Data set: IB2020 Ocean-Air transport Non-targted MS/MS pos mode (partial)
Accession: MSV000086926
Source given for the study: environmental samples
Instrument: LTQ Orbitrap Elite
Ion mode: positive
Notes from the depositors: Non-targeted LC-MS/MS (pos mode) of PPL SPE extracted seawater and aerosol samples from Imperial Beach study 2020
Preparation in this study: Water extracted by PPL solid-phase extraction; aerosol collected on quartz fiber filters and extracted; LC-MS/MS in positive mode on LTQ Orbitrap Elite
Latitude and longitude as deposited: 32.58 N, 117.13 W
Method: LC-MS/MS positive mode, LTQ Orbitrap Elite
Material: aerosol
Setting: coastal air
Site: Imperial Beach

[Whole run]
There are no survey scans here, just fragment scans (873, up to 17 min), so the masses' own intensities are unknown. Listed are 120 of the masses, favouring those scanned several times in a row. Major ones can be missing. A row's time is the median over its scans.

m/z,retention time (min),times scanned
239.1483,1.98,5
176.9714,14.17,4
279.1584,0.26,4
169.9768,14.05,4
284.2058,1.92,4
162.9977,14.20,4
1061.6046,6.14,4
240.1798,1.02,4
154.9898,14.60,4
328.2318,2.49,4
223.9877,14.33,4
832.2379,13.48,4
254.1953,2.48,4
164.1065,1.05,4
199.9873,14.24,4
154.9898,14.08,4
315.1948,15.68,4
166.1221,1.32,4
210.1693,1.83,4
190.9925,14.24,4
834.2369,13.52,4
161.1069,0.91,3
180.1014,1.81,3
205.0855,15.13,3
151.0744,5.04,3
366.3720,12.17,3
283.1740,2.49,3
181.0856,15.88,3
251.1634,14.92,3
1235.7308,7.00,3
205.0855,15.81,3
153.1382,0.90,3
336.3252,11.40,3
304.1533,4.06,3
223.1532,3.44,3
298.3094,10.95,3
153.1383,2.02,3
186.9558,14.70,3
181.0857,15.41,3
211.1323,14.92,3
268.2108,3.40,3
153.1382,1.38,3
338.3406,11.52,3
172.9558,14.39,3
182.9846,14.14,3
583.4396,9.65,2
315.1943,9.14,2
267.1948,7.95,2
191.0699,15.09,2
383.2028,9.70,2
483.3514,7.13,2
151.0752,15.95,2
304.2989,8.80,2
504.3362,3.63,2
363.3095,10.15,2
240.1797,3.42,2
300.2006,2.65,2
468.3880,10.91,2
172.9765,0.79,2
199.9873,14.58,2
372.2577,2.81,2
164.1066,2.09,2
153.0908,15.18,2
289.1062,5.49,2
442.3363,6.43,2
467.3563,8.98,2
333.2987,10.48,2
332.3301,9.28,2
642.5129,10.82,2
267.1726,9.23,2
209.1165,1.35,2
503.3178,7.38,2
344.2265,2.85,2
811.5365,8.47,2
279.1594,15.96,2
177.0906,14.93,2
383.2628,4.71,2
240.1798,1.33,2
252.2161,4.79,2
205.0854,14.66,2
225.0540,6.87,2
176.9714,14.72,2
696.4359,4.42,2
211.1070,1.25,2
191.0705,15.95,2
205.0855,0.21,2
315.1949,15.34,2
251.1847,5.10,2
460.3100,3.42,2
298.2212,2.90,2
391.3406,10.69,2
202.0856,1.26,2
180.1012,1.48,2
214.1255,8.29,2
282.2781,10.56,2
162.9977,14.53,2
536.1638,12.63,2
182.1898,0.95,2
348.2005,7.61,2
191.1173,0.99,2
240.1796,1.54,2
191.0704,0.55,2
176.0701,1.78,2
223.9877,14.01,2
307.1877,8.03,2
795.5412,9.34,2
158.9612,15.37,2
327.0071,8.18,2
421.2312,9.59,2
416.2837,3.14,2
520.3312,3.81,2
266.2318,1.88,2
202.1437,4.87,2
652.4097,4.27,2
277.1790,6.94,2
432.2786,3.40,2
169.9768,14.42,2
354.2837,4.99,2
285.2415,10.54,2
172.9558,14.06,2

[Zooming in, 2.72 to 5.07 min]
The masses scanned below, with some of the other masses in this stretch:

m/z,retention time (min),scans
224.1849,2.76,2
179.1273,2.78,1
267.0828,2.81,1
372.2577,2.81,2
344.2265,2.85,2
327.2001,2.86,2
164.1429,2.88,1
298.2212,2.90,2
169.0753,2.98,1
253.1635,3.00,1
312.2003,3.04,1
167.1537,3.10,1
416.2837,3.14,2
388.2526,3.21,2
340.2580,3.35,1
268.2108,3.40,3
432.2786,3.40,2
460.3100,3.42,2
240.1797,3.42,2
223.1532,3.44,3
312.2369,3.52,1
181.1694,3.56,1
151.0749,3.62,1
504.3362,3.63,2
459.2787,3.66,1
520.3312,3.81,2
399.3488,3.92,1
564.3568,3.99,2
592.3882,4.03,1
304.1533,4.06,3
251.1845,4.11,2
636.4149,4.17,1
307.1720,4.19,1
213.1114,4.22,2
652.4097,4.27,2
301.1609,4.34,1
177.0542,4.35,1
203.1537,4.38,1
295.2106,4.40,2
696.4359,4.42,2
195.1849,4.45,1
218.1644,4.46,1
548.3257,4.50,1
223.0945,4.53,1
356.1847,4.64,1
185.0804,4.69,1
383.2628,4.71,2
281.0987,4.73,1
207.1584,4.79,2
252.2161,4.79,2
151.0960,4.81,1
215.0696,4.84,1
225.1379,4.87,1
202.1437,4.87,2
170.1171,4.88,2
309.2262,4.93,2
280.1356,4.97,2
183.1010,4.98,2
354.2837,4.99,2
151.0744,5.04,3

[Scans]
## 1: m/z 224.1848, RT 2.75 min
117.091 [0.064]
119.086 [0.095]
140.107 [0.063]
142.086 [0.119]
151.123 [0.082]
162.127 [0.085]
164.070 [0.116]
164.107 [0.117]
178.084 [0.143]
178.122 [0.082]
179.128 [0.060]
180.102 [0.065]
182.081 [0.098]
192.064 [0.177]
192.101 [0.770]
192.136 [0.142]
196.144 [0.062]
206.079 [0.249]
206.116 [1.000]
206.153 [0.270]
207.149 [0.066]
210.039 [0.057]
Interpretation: Tentative composition C10H26NO4+. This spectrum alone may not be enough to confirm it.

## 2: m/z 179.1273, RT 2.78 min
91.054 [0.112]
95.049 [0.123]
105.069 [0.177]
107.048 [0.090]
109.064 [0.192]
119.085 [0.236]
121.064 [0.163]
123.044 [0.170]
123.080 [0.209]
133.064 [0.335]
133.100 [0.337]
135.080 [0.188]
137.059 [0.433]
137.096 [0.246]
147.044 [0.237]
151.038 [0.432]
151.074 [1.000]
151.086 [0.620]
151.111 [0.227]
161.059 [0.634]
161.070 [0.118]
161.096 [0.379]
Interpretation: Composition C8H19O4+; not identified further.

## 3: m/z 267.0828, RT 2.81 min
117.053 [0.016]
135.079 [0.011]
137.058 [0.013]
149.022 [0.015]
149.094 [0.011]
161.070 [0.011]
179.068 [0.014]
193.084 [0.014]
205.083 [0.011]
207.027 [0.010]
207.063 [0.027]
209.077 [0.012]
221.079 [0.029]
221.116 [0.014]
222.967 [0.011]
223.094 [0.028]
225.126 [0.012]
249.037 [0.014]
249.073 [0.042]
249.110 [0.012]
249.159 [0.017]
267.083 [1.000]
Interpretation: Composition C11H16NaO6+; not identified further.

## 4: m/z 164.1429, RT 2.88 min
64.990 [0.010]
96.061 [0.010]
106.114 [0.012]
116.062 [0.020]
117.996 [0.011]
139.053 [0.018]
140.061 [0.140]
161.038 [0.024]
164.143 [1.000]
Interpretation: Composition C11H18N+; not identified further. This scan alone may not settle the call.

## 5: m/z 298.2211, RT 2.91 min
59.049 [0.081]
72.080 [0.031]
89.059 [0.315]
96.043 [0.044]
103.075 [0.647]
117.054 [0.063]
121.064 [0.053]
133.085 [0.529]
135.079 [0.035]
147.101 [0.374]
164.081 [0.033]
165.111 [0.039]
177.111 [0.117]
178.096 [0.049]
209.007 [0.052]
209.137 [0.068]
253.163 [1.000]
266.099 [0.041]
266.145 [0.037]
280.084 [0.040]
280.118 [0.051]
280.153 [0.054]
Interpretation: C13H32NO6+; most likely C13H28O6 as [M+NH4]+. No structure assigned. (p = 0.90). Class: Organooxygen compounds.
Assigned peaks: 59.049 = C3H7O+; 89.059 = C4H9O2+; 103.075 = C5H11O2+; 117.054 = C5H9O3+; 121.064 = C8H9O+; 133.085 = C6H13O3+; 147.101 = C7H15O3+; 209.137 = C9H21O5+ loss of C4H11NO; 253.163 = C11H25O6+ loss of C2H7N

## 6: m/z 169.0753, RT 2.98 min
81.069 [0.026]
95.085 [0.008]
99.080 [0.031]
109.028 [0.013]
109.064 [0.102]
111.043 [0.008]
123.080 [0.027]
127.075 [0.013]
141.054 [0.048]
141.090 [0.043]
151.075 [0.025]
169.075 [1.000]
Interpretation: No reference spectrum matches. Formula: undetermined. By mass alone: 95.085 C7H11+, 81.069 C6H9+.

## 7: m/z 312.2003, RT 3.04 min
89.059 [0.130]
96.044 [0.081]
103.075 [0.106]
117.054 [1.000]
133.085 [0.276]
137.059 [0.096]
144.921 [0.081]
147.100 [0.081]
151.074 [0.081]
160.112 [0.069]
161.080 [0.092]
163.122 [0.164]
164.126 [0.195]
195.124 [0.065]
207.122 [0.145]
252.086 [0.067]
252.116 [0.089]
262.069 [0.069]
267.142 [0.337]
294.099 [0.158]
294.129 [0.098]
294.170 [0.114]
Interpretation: C13H30NO7+; most likely C13H26O7 as [M+NH4]+. No structure assigned. This scan alone may not settle the call. (p = 0.85).
Assigned peaks: 89.059 = C4H9O2+; 103.075 = C5H11O2+; 117.054 = C5H9O3+; 133.085 = C6H13O3+ loss of C7H17NO4; 137.059 = C8H9O2+; 147.100 = C7H15O3+ loss of C6H15NO4; 151.074 = C9H11O2+; 160.112 = C11H14N+; 161.080 = C7H13O4+; 207.122 = C9H19O5+ loss of C4H11NO2; 267.142 = C11H23O7+ loss of C2H7N
Ranked candidates for C13H26O7 [M+NH4]+: 0.11 CCOCCOCCOCCOCCOCC(=O)OC; 0.07 CCOC(=O)CCOCCOCCOCCOCCO; 0.82 something else

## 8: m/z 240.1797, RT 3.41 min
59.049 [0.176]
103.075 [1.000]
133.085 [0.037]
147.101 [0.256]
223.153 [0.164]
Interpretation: Best structure, with high confidence: Tetraglyme, COCCOCCOCCOCCOC (C10H22O5, [M+NH4]+). (p = 0.98). Class: Organooxygen compounds.
Assigned peaks: 59.049 = C3H7O+; 103.075 = C5H11O2+ from *CCOCCOC; 147.101 = C7H15O3+ from *CCOCCOCCOC; 223.153 = C10H23O5+ loss of NH3
Ranked candidates for C10H22O5 [M+NH4]+: 0.98 Tetraglyme, COCCOCCOCCOCCOC; 0.02 something else

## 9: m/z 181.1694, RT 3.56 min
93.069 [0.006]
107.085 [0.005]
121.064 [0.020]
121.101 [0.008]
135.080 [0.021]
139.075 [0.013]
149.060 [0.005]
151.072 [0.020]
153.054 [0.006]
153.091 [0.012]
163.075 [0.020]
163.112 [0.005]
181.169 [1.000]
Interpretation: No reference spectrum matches. Formula: undetermined. By mass alone: 121.101 C9H13+, 107.085 C8H11+, 93.069 C7H9+.

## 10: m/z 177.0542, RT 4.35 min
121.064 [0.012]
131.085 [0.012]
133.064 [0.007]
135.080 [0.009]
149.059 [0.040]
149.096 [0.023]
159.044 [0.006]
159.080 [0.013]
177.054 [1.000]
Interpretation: Tentative composition C10H9O3+. This spectrum alone may not be enough to confirm it. (p = 0.84).
Assigned peaks: 121.064 = C8H9O+ loss of C2O2; 133.064 = C9H9O+ loss of CO2; 149.059 = C9H9O2+ loss of CO; 159.044 = C10H7O2+ loss of H2O; 177.054 = C10H9O3+ precursor

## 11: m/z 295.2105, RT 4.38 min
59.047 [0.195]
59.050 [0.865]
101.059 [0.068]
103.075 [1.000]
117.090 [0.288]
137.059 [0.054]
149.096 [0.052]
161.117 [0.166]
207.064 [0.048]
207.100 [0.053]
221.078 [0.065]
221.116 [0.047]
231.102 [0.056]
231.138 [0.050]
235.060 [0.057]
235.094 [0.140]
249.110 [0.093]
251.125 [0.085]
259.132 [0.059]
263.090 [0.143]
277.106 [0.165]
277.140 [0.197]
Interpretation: C14H31O6+; most likely C14H30O6 as [M+H]+. No structure assigned. (p = 0.77).
Assigned peaks: 59.050 = C3H7O+; 101.059 = C5H9O2+; 103.075 = C5H11O2+ loss of C9H20O4; 117.090 = C6H13O2+ loss of C8H18O4; 137.059 = C8H9O2+; 149.096 = C10H13O+; 161.117 = C8H17O3+ loss of C6H14O3

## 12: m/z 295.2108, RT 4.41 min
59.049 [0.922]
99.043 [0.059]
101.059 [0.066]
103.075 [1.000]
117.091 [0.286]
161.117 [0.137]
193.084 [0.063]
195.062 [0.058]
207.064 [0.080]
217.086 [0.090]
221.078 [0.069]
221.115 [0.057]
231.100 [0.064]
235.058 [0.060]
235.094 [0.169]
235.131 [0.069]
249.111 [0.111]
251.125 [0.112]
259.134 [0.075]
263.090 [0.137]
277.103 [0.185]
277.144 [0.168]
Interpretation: C14H31O6+; most likely C14H30O6 as [M+H]+. No structure assigned. (p = 0.94). Class: Organooxygen compounds.
Assigned peaks: 59.049 = C3H7O+; 99.043 = C5H7O2+; 101.059 = C5H9O2+; 103.075 = C5H11O2+ loss of C9H20O4; 117.091 = C6H13O2+ loss of C8H18O4; 161.117 = C8H17O3+ loss of C6H14O3

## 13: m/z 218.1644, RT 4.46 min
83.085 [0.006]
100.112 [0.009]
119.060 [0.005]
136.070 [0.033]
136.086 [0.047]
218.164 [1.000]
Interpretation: C13H20N3+; most likely C13H19N3 as [M+H]+. No structure assigned. (p = 0.95).
Assigned peaks: 83.085 = C6H11+ loss of C7H9N3; 100.112 = C6H14N+ loss of C7H6N2; 119.060 = C7H7N2+ loss of C6H13N; 136.086 = C7H10N3+ loss of C6H10; 218.164 = C13H20N3+ precursor
Ranked candidates for C13H19N3 [M+H]+: 0.13 2-cyclohexyl-1-phenylguanidine, NC(=NC1CCCCC1)Nc1ccccc1; 0.87 something else

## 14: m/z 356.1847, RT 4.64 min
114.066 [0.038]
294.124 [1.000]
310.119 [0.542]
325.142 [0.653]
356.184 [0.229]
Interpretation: Glaucine, C21H25NO4, [M+H]+, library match (level 2). SMILES COc1cc2c(cc1OC)-c1c(OC)c(OC)cc3c1C(C2)N(C)CC3. (Alkaloids and derivatives / Aporphines).
Assigned peaks: 294.124 = C19H18O3+•; 310.119 = C19H18O4+•; 325.142 = C20H21O4+ loss of CH5N; 356.184 = C21H26NO4+ precursor

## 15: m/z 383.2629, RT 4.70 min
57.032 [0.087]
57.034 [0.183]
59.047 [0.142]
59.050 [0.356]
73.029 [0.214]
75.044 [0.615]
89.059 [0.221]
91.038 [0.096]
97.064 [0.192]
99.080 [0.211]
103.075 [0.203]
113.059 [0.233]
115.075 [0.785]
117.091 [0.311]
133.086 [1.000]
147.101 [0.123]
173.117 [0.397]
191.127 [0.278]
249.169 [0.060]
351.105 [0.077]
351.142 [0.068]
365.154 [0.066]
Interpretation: C18H39O8+; most likely C18H38O8 as [M+H]+. No structure assigned. (p = 0.93). Class: Organooxygen compounds.
Assigned peaks: 73.029 = C3H5O2+; 75.044 = C3H7O2+; 89.059 = C4H9O2+; 91.038 = C3H7O3+; 97.064 = C6H9O+; 99.080 = C6H11O+; 103.075 = C5H11O2+; 113.059 = C6H9O2+; 115.075 = C6H11O2+; 117.091 = C6H13O2+; 133.086 = C6H13O3+; 147.101 = C7H15O3+; 173.117 = C9H17O3+; 191.127 = C9H19O4+ loss of C9H20O4; 249.169 = C12H25O5+ loss of C6H14O3

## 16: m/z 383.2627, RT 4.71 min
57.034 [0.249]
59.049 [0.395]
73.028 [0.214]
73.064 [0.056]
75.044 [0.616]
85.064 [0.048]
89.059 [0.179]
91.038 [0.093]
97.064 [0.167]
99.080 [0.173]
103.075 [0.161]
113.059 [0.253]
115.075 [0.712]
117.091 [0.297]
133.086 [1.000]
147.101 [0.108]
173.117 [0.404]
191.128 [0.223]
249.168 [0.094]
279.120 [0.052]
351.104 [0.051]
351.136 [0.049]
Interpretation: C18H39O8+; most likely C18H38O8 as [M+H]+. No structure assigned. (p = 0.92). Class: Organooxygen compounds.
Assigned peaks: 57.034 = C3H5O+; 59.049 = C3H7O+; 73.028 = C3H5O2+; 73.064 = C4H9O+; 75.044 = C3H7O2+; 85.064 = C5H9O+; 89.059 = C4H9O2+; 91.038 = C3H7O3+; 97.064 = C6H9O+; 99.080 = C6H11O+; 103.075 = C5H11O2+; 113.059 = C6H9O2+; 115.075 = C6H11O2+; 117.091 = C6H13O2+; 133.086 = C6H13O3+; 147.101 = C7H15O3+; 173.117 = C9H17O3+; 191.128 = C9H19O4+ loss of C9H20O4; 249.168 = C12H25O5+ loss of C6H14O3

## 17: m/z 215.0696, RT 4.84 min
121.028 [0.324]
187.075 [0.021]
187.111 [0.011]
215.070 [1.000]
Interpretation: Composition C13H11O3+; not identified further. (p = 1.00).
Assigned peaks: 121.028 = C7H5O2+ loss of C6H6O; 187.075 = C12H11O2+ loss of CO; 215.070 = C13H11O3+ precursor

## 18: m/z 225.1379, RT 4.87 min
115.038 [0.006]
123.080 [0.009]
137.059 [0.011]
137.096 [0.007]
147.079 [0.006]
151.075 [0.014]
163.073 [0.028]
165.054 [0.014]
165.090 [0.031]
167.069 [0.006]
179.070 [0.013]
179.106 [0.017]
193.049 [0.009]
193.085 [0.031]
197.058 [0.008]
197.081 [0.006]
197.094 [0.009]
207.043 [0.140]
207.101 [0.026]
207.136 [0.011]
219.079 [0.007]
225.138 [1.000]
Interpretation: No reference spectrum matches. Formula: undetermined.

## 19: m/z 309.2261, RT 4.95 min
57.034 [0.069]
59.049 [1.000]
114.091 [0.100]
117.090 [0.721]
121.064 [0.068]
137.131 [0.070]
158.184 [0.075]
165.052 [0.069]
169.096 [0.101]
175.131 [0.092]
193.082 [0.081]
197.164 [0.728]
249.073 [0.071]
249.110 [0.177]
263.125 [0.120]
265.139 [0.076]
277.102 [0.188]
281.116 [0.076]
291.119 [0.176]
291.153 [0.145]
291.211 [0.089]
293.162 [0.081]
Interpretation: C15H33O6+; most likely C15H32O6 as [M+H]+. No structure assigned. (p = 0.94). Class: Organooxygen compounds.
Assigned peaks: 57.034 = C3H5O+; 59.049 = C3H7O+; 117.090 = C6H13O2+ loss of C9H20O4; 121.064 = C8H9O+; 137.131 = C10H17+

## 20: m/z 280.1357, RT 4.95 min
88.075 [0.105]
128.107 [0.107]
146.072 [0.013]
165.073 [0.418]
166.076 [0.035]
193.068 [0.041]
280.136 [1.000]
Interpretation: Best structure, with high confidence: 2-Methyl-4'-(methylthio)-2-morpholinopropiophenone, CSc1ccc(C(=O)C(C)(C)N2CCOCC2)cc1 (C15H21NO2S, [M+H]+). (p = 1.00). Class: Benzene and substituted derivatives.
Assigned peaks: 88.075 = C4H10NO+ from *N1CCOCC1; 128.107 = C7H14NO+ from *C(C)(C)N1CCOCC1; 165.073 = C10H13S+ loss of C5H9NO2; 193.068 = C11H13OS+ from *C(C)(C)C(=O)c1ccc(SC)cc1; 280.136 = C15H22NO2S+ precursor
Ranked candidates for C15H21NO2S [M+H]+: 1.00 2-Methyl-4'-(methylthio)-2-morpholinopropiophenone, CSc1ccc(C(=O)C(C)(C)N2CCOCC2)cc1; 0.00 something else

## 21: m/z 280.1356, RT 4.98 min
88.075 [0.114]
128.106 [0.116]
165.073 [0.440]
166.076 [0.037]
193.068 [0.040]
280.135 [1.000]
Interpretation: Best structure, with high confidence: 2-Methyl-4'-(methylthio)-2-morpholinopropiophenone, CSc1ccc(C(=O)C(C)(C)N2CCOCC2)cc1 (C15H21NO2S, [M+H]+). (p = 1.00). Class: Benzene and substituted derivatives.
Assigned peaks: 88.075 = C4H10NO+ from *N1CCOCC1; 128.106 = C7H14NO+ from *C(C)(C)N1CCOCC1; 165.073 = C10H13S+ loss of C5H9NO2; 193.068 = C11H13OS+ from *C(C)(C)C(=O)c1ccc(SC)cc1; 280.135 = C15H22NO2S+ precursor
Ranked candidates for C15H21NO2S [M+H]+: 1.00 2-Methyl-4'-(methylthio)-2-morpholinopropiophenone, CSc1ccc(C(=O)C(C)(C)N2CCOCC2)cc1; 0.00 something else

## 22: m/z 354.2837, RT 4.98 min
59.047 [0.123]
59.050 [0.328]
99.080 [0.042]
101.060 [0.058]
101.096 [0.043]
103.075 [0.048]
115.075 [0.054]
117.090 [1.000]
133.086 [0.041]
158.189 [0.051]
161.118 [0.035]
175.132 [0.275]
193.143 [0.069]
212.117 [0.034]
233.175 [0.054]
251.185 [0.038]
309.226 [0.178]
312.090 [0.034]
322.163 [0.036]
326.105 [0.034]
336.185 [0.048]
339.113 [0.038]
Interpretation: C17H40NO6+; most likely C17H36O6 as [M+NH4]+. No structure assigned. (p = 0.92).
Assigned peaks: 59.050 = C3H7O+; 99.080 = C6H11O+; 101.060 = C5H9O2+; 101.096 = C6H13O+; 103.075 = C5H11O2+; 115.075 = C6H11O2+; 117.090 = C6H13O2+; 133.086 = C6H13O3+; 158.189 = C10H24N+ loss of C7H16O6; 175.132 = C9H19O3+; 193.143 = C9H21O4+ loss of C8H19NO2; 309.226 = C15H33O6+ loss of C2H7N
Ranked candidates for C17H36O6 [M+NH4]+: 0.19 CCOCC(C)OCC(C)OCC(C)OCC(C)OCC(C)O; 0.14 CCOC(C)COC(C)COC(C)COC(C)COC(C)CO; 0.67 something else

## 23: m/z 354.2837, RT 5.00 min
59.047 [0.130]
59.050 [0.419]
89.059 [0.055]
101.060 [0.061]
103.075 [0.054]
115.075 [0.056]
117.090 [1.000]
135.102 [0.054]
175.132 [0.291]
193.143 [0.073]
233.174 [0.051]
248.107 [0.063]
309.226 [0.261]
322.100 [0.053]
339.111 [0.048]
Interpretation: C17H40NO6+; most likely C17H36O6 as [M+NH4]+. No structure assigned. (p = 0.94).
Assigned peaks: 59.050 = C3H7O+; 89.059 = C4H9O2+; 101.060 = C5H9O2+; 103.075 = C5H11O2+; 115.075 = C6H11O2+; 117.090 = C6H13O2+; 135.102 = C6H15O3+; 175.132 = C9H19O3+; 193.143 = C9H21O4+ loss of C8H19NO2; 309.226 = C15H33O6+ loss of C2H7N
Ranked candidates for C17H36O6 [M+NH4]+: 0.19 CCOCC(C)OCC(C)OCC(C)OCC(C)OCC(C)O; 0.14 CCOC(C)COC(C)COC(C)COC(C)COC(C)CO; 0.67 something else

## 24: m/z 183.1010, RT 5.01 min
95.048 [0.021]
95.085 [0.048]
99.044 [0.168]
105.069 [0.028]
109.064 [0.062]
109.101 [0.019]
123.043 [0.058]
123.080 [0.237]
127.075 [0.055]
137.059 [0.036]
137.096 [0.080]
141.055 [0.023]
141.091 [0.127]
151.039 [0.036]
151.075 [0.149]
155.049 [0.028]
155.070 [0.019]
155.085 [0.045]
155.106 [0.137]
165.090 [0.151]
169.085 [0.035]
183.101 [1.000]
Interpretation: Composition C10H15O3+; not identified further. (p = 1.00).
Assigned peaks: 95.048 = C6H7O+ loss of C4H8O2; 95.085 = C7H11+ loss of C3H4O3; 99.044 = C5H7O2+ loss of C5H8O; 105.069 = C8H9+ loss of C2H6O3; 109.064 = C7H9O+ loss of C3H6O2; 109.101 = C8H13+ loss of C2H2O3; 123.043 = C7H7O2+ loss of C3H8O; 123.080 = C8H11O+ loss of C2H4O2; 127.075 = C7H11O2+ loss of C3H4O; 137.059 = C8H9O2+ loss of C2H6O; 137.096 = C9H13O+ loss of CH2O2; 141.055 = C7H9O3+ loss of C3H6; 141.091 = C8H13O2+ loss of C2H2O; 151.075 = C9H11O2+ loss of CH4O; 155.070 = C8H11O3+ loss of C2H4; 155.106 = C9H15O2+ loss of CO; 165.090 = C10H13O2+ loss of H2O; 169.085 = C9H13O3+ loss of CH2; 183.101 = C10H15O3+ precursor

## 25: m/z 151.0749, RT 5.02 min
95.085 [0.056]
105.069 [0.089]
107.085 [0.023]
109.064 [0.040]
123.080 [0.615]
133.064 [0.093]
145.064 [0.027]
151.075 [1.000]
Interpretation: Composition C9H11O2+; not identified further. (p = 1.00).
Assigned peaks: 95.085 = C7H11+ loss of C2O2; 105.069 = C8H9+ loss of CH2O2; 109.064 = C7H9O+ loss of C2H2O; 123.080 = C8H11O+ loss of CO; 133.064 = C9H9O+ loss of H2O; 151.075 = C9H11O2+ precursor

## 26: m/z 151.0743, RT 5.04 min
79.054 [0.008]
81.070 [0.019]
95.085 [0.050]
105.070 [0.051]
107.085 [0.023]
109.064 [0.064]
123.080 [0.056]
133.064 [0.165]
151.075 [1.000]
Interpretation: Composition C9H11O2+; not identified further. (p = 1.00).
Assigned peaks: 79.054 = C6H7+ loss of C3H4O2; 81.070 = C6H9+ loss of C3H2O2; 95.085 = C7H11+ loss of C2O2; 105.070 = C8H9+ loss of CH2O2; 107.085 = C8H11+ loss of CO2; 109.064 = C7H9O+ loss of C2H2O; 123.080 = C8H11O+ loss of CO; 133.064 = C9H9O+ loss of H2O; 151.075 = C9H11O2+ precursor

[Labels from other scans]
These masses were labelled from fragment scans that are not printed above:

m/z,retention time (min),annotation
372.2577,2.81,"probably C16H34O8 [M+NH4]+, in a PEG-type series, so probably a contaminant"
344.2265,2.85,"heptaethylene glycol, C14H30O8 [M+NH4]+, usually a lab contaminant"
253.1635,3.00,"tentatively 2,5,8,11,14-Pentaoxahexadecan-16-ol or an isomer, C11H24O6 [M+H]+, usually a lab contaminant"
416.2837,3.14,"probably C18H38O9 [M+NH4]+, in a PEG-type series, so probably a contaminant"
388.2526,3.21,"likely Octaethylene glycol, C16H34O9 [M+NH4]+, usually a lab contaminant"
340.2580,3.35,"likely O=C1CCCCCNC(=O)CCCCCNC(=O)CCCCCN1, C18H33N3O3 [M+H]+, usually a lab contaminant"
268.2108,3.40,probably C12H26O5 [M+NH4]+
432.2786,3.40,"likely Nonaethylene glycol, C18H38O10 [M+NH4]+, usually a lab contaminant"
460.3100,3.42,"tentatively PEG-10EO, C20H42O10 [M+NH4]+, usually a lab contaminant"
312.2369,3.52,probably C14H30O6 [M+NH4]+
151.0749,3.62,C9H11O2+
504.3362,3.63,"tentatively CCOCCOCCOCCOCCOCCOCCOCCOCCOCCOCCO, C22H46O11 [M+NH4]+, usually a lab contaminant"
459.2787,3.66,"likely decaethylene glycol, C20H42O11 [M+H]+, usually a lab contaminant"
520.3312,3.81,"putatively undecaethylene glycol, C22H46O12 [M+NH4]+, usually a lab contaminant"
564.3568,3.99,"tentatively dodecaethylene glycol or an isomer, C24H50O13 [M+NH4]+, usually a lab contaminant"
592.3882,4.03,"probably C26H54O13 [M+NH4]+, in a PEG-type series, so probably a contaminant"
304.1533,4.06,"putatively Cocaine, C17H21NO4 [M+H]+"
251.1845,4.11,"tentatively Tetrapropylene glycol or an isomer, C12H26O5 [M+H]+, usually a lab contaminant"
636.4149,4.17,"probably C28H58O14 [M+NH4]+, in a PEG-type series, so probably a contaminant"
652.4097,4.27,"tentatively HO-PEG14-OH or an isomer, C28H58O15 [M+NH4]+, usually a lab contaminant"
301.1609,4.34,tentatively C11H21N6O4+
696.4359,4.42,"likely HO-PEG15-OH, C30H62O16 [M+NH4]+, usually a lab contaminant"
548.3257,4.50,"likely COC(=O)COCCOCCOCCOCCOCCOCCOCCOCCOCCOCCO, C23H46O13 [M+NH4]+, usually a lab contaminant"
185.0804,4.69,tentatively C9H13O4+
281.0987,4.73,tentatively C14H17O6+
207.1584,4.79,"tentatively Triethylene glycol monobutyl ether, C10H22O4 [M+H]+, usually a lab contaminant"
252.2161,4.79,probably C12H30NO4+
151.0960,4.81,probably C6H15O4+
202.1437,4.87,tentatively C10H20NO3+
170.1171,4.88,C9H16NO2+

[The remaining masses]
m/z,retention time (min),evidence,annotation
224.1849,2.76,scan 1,tentatively C10H26NO4+
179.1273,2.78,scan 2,probably C8H19O4+
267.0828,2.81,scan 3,probably C11H16NaO6+
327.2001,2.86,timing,"probably [M+H]+ of the molecule that gives 344.2265 (heptaethylene glycol), usually a lab contaminant"
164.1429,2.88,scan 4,probably C11H18N+
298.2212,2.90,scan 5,probably C13H28O6 [M+NH4]+
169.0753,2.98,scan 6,unassigned
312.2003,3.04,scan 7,probably C13H26O7 [M+NH4]+
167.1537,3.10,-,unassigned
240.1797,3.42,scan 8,"Tetraglyme, C10H22O5 [M+NH4]+, usually a lab contaminant"
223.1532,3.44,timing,"probably [M+H]+ of the molecule that gives 240.1797 (Tetraglyme), usually a lab contaminant"
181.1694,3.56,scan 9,unassigned
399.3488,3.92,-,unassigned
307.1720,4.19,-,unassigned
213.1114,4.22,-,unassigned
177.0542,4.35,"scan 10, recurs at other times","tentatively C10H9O3+ (perhaps background, or a peak's tail)"
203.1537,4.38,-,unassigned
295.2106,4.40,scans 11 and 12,probably C14H30O6 [M+H]+
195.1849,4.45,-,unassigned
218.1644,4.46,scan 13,probably C13H19N3 [M+H]+
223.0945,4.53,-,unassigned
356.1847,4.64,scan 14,"putatively Glaucine, C21H25NO4 [M+H]+"
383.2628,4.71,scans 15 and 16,probably C18H38O8 [M+H]+
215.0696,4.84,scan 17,C13H11O3+
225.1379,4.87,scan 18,unassigned
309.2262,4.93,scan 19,probably C15H32O6 [M+H]+
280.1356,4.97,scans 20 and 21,"2-Methyl-4'-(methylthio)-2-morpholinopropiophenone, C15H21NO2S [M+H]+, usually a lab contaminant"
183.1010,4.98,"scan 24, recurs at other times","C10H15O3+ (perhaps background, or a peak's tail)"
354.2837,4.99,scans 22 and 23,probably C17H36O6 [M+NH4]+
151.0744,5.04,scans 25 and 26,C9H11O2+

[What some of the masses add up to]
- At 2.85 min, 2 masses probably come from one molecule, heptaethylene glycol (C14H30O8), usually a lab contaminant: 344.2265 [M+NH4]+ and 327.2001 [M+H]+.
- At 3.42 min, 2 masses probably come from one molecule, Tetraglyme (C10H22O5), usually a lab contaminant: 240.1797 [M+NH4]+ and 223.1532 [M+H]+.